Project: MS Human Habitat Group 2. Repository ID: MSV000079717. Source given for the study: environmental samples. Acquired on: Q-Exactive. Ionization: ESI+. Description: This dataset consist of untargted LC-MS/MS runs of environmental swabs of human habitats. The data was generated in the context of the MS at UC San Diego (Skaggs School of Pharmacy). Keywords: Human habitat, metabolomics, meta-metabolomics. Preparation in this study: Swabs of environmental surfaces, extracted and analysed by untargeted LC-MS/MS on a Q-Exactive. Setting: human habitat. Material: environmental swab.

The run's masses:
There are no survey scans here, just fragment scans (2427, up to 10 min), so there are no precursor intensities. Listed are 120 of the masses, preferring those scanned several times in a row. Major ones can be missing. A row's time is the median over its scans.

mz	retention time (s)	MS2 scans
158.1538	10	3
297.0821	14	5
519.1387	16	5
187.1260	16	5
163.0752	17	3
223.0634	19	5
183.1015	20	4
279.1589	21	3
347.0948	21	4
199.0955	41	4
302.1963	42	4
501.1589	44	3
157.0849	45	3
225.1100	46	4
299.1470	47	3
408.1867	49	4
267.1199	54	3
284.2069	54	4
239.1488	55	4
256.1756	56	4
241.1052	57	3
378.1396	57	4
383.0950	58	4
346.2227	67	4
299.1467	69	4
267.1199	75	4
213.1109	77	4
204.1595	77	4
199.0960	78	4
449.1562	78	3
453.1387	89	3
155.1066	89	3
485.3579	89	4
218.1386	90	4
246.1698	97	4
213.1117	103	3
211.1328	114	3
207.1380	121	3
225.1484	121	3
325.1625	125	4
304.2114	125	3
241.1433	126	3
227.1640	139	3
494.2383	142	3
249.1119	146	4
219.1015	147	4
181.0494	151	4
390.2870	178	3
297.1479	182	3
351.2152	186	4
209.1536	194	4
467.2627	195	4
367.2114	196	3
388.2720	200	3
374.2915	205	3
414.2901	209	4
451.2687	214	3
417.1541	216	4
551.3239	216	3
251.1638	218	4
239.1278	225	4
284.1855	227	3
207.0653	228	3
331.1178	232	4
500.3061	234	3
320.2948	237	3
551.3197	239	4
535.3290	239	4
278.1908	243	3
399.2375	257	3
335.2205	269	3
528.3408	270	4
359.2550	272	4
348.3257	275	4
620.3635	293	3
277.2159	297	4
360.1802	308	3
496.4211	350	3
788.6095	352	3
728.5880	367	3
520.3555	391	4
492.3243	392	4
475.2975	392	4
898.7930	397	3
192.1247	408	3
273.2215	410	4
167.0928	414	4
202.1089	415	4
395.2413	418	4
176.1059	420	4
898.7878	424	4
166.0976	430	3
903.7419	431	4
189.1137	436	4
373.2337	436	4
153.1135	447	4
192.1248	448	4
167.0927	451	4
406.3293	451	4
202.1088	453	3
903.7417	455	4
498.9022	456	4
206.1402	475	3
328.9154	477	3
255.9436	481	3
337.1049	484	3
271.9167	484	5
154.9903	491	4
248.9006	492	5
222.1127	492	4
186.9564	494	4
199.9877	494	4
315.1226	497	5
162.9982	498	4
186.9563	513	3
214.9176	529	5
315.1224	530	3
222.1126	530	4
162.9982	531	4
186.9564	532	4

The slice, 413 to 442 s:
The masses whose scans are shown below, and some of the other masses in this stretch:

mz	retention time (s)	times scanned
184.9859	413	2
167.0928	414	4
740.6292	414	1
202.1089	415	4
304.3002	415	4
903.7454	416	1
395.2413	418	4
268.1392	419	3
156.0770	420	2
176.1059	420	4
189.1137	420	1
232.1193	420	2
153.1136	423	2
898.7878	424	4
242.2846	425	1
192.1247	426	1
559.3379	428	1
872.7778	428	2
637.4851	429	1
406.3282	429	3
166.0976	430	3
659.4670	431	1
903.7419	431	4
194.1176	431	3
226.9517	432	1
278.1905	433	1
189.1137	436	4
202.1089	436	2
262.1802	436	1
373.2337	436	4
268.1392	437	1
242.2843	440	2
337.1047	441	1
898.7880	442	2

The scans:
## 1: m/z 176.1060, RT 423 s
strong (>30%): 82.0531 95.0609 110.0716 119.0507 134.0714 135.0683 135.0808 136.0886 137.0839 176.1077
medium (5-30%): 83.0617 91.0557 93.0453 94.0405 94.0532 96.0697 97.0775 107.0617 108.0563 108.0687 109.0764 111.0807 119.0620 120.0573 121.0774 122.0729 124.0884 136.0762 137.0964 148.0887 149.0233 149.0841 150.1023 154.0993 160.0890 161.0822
Low-mass fragments fit 161.0822 C8H9N4+, 137.0964 C9H13O+, 136.0762 C8H10NO+, 134.0714 C7H8N3+, 111.0807 C7H11O+, 110.0716 C5H8N3+, 109.0764 C6H9N2+. Often a marker: 136.0762 (tyrosine immonium), 110.0716 (histidine immonium); isomers are possible.

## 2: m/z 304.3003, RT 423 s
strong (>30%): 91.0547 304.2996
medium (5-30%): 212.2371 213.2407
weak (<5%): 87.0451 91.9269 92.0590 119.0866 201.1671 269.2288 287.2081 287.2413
[M]+ of C21H38N; probably Benzododecinium, CCCCCCCCCCCC[N+](C)(C)Cc1ccccc1 or a near isomer. Likely class: Benzene and substituted derivatives. A better scan would help confirm this.
Fragment ions:
- 91.0547 C7H7+
- 212.2371 C14H30N+ (C7H8 lost)
- 304.2996 C21H38N+ precursor

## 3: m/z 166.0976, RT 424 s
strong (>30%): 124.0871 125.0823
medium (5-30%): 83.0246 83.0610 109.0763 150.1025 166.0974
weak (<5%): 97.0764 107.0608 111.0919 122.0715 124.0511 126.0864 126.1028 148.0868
Composition C8H12N3O+; not identified further. A better scan would help confirm this.

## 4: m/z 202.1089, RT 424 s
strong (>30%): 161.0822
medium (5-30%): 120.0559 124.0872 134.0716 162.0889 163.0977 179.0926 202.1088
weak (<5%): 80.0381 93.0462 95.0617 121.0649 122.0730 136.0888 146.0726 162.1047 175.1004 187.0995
Best ion formula, uncertain: C10H12N5+. This ion alone may not settle the call.
Fragment ions:
- 120.0559 C6H6N3+ (C4H6N2 lost)
- 124.0872 C6H10N3+ (C4H2N2 lost)
- 134.0716 C7H8N3+ (C3H4N2 lost)
- 161.0822 C8H9N4+ (C2H3N lost)
- 163.0977 C8H11N4+ (C2HN lost)
- 202.1088 C10H12N5+ precursor

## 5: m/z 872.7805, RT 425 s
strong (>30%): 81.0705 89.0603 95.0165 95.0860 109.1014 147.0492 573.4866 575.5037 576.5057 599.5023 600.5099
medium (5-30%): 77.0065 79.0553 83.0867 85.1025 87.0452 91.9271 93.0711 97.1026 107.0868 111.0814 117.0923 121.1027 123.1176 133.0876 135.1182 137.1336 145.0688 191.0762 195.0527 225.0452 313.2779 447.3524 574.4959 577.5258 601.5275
Low-mass fragments fit 109.1014 C8H13+, 95.0860 C7H11+, 89.0603 C4H9O2+, 81.0705 C6H9+. Often a marker: 89.0603 (polyethylene glycol unit); isomers are possible.

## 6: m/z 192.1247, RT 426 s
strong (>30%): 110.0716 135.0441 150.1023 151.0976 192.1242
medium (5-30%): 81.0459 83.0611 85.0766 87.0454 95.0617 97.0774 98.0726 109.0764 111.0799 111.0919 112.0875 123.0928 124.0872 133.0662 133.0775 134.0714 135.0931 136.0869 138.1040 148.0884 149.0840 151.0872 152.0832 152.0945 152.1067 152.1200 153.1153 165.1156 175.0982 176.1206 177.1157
Composition C9H14N5+; not identified further.
Fragment ions:
- 83.0611 C4H7N2+ (C5H7N3 lost)
- 85.0766 C4H9N2+ (C5H5N3 lost)
- 109.0764 C6H9N2+ (C3H5N3 lost)
- 110.0716 C5H8N3+ (C4H6N2 lost)
- 111.0919 C6H11N2+ (C3H3N3 lost)
- 112.0875 C5H10N3+ (C4H4N2 lost)
- 124.0872 C6H10N3+ (C3H4N2 lost)
- 134.0714 C7H8N3+ (C2H6N2 lost)
- 136.0869 C7H10N3+ (C2H4N2 lost)
- 150.1023 C8H12N3+ (CH2N2 lost)
- 151.0976 C7H11N4+ (C2H3N lost)
- 152.1067 C7H12N4+•
- 175.0982 C9H11N4+ (NH3 lost)
- 192.1242 C9H14N5+ precursor

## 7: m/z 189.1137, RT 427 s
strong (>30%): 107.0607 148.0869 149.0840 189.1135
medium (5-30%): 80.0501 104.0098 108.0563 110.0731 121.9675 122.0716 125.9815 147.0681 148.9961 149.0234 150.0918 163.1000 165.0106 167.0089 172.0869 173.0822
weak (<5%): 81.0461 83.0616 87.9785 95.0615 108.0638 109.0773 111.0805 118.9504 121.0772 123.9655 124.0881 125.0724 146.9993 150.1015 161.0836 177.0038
Best ion formula, uncertain: C10H13N4+.
Fragment ions:
- 80.0501 C5H6N+ (C5H7N3 lost)
- 107.0607 C6H7N2+ (C4H6N2 lost)
- 108.0563 C5H6N3+ (C5H7N lost)
- 122.0716 C6H8N3+ (C4H5N lost)
- 148.0869 C8H10N3+ (C2H3N lost)
- 172.0869 C10H10N3+ (NH3 lost)
- 173.0822 C9H9N4+ (CH4 lost)
- 189.1135 C10H13N4+ precursor

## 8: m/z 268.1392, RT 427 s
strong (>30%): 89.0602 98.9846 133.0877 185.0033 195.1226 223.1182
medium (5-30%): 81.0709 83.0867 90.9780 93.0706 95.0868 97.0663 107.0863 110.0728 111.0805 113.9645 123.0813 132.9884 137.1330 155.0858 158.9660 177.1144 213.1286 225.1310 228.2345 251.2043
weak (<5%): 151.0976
Best ion formula, uncertain: C10H22NO7+. This spectrum alone may not be enough to confirm it.
Fragment ions:
- 81.0709 C6H9+
- 89.0602 C4H9O2+ (C6H13NO5 lost)
- 93.0706 C7H9+
- 107.0863 C8H11+
- 111.0805 C7H11O+
- 151.0976 C6H15O4+ (C4H7NO3 lost)
- 195.1226 C8H19O5+ (C2H3NO2 lost)
- 223.1182 C9H19O6+ (CH3NO lost)

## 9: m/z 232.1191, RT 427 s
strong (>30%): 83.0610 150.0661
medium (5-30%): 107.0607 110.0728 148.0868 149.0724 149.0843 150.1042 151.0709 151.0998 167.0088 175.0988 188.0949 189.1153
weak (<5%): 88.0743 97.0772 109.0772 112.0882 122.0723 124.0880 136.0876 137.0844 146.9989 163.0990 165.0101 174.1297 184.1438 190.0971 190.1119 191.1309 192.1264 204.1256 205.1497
Best ion formula, uncertain: C11H14N5O+. This ion alone may not settle the call.
Fragment ions:
- 83.0610 C4H7N2+ (C7H7N3O lost)
- 107.0607 C6H7N2+ (C5H7N3O lost)
- 124.0880 C6H10N3+ (C5H4N2O lost)
- 148.0868 C8H10N3+ (C3H4N2O lost)
- 150.0661 C7H8N3O+ (C4H6N2 lost)
- 175.0988 C9H11N4+ (C2H3NO lost)

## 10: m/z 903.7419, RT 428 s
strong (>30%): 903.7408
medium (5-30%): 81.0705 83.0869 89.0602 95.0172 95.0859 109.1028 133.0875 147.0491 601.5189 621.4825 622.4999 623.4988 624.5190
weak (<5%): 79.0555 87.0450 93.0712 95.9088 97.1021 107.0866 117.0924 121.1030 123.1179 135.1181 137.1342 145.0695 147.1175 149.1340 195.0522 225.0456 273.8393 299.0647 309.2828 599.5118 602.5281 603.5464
Composition C57H100NaO6+; not identified further. This ion alone may not settle the call.

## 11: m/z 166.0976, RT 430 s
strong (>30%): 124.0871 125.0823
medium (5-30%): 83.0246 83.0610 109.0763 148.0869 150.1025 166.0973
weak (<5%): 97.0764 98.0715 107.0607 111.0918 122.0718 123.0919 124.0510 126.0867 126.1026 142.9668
Ion C8H12N3O+, likely [M+H]+ of C8H11N3O; structure open.

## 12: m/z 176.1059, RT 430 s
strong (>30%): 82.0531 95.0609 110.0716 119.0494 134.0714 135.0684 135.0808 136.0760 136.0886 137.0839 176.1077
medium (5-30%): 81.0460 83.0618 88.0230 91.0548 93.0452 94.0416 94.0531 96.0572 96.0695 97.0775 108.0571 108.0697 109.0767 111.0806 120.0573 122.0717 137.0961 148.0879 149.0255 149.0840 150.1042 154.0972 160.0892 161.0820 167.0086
Low-mass fragments fit 161.0820 C8H9N4+, 137.0961 C9H13O+, 136.0760 C8H10NO+, 134.0714 C7H8N3+, 122.0717 C6H8N3+, 111.0806 C7H11O+, 110.0716 C5H8N3+, 109.0767 C6H9N2+, 91.0548 C7H7+. Often a marker: 136.0760 (tyrosine immonium), 110.0716 (histidine immonium), 91.0548 (benzyl or tropylium); isomers are possible.

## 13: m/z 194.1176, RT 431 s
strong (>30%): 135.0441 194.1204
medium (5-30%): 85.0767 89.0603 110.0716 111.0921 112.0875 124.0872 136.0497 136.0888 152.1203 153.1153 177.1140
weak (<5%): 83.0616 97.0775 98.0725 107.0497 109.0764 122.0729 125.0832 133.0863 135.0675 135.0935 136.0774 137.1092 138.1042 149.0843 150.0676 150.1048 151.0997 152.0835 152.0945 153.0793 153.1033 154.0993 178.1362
Mass differences fit C3H9N to 135.0441. Low-mass fragments fit 124.0872 C6H10N3+, 107.0497 C7H7O+, 89.0603 C4H9O2+, 85.0767 C4H9N2+. Often a marker: 89.0603 (polyethylene glycol unit); isomers are possible. Tentative formulas, best first: C11H16NO2+, score 0.37.

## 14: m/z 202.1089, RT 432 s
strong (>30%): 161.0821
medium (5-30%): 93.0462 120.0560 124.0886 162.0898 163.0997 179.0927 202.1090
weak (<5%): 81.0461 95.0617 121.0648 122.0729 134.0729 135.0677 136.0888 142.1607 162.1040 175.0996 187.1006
Best ion formula, uncertain: C10H12N5+. This ion alone may not settle the call.
Fragment ions:
- 120.0560 C6H6N3+ (C4H6N2 lost)
- 161.0821 C8H9N4+ (C2H3N lost)
- 202.1090 C10H12N5+ precursor

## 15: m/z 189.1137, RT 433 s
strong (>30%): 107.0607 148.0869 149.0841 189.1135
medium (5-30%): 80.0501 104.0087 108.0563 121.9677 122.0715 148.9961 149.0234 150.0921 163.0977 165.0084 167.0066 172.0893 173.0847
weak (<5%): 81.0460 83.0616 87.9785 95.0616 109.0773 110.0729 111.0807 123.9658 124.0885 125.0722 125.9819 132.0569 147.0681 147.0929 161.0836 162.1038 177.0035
Best ion formula, uncertain: C10H13N4+.
Fragment ions:
- 80.0501 C5H6N+ (C5H7N3 lost)
- 107.0607 C6H7N2+ (C4H6N2 lost)
- 108.0563 C5H6N3+ (C5H7N lost)
- 122.0715 C6H8N3+ (C4H5N lost)
- 148.0869 C8H10N3+ (C2H3N lost)
- 163.0977 C8H11N4+ (C2H2 lost)
- 189.1135 C10H13N4+ precursor

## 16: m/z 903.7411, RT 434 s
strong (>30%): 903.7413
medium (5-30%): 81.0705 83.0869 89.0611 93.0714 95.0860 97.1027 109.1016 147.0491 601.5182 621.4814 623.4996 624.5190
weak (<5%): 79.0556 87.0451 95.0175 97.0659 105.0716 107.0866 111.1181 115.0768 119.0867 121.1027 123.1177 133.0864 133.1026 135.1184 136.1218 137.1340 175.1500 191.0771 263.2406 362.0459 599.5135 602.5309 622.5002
Best ion formula, uncertain: C59H99O6+. A better scan would help confirm this.

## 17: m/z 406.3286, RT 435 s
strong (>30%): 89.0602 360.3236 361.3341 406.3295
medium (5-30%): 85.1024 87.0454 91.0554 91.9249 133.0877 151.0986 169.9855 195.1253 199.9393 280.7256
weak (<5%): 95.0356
Mass differences fit CH2O2 to 360.3236. Low-mass fragments fit 95.0356 C3H3N4+, 89.0602 C4H9O2+. Often a marker: 89.0602 (polyethylene glycol unit); isomers are possible.

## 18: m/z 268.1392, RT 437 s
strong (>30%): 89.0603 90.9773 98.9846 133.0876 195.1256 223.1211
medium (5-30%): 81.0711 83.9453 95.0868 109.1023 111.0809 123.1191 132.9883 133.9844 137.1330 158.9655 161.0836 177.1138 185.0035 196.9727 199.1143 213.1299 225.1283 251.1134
Best ion formula, uncertain: C10H22NO7+. This spectrum alone may not be enough to confirm it. Some main peaks are unassigned, so the spectrum may be mixed.

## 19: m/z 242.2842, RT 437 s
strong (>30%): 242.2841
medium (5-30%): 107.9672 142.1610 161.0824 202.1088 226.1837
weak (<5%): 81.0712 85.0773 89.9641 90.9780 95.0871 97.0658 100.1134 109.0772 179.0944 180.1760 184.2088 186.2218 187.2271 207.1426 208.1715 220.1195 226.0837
Composition C16H36N+; not identified further.

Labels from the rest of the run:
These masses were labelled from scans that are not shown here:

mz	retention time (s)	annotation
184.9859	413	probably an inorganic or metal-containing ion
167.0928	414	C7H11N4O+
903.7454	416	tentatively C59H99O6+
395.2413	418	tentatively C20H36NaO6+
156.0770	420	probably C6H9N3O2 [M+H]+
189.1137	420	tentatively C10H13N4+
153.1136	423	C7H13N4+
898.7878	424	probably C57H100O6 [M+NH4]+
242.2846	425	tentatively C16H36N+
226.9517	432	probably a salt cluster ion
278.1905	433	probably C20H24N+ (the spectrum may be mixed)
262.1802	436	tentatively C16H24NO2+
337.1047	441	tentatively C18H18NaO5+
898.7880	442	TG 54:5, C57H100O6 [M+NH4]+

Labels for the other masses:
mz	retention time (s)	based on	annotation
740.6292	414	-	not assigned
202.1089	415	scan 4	tentatively C10H12N5+
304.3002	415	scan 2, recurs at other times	likely Benzododecinium or an isomer, C21H38N [M]+, usually a lab contaminant (perhaps background, or a peak's tail)
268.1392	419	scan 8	tentatively C10H22NO7+
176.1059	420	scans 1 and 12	not assigned
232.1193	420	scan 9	tentatively C11H14N5O+
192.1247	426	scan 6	C9H14N5+
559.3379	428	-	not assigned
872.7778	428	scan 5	not assigned
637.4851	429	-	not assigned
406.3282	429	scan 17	not assigned
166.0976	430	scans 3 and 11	probably C8H11N3O [M+H]+
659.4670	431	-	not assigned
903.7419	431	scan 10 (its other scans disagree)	probably C57H100NaO6+
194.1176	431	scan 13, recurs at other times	not assigned (perhaps background, or a peak's tail)
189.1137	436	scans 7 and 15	tentatively C10H13N4+
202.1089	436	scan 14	tentatively C10H12N5+
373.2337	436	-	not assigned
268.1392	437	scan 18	tentatively C10H22NO7+ (the spectrum may be mixed)
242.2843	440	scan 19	probably C16H36N+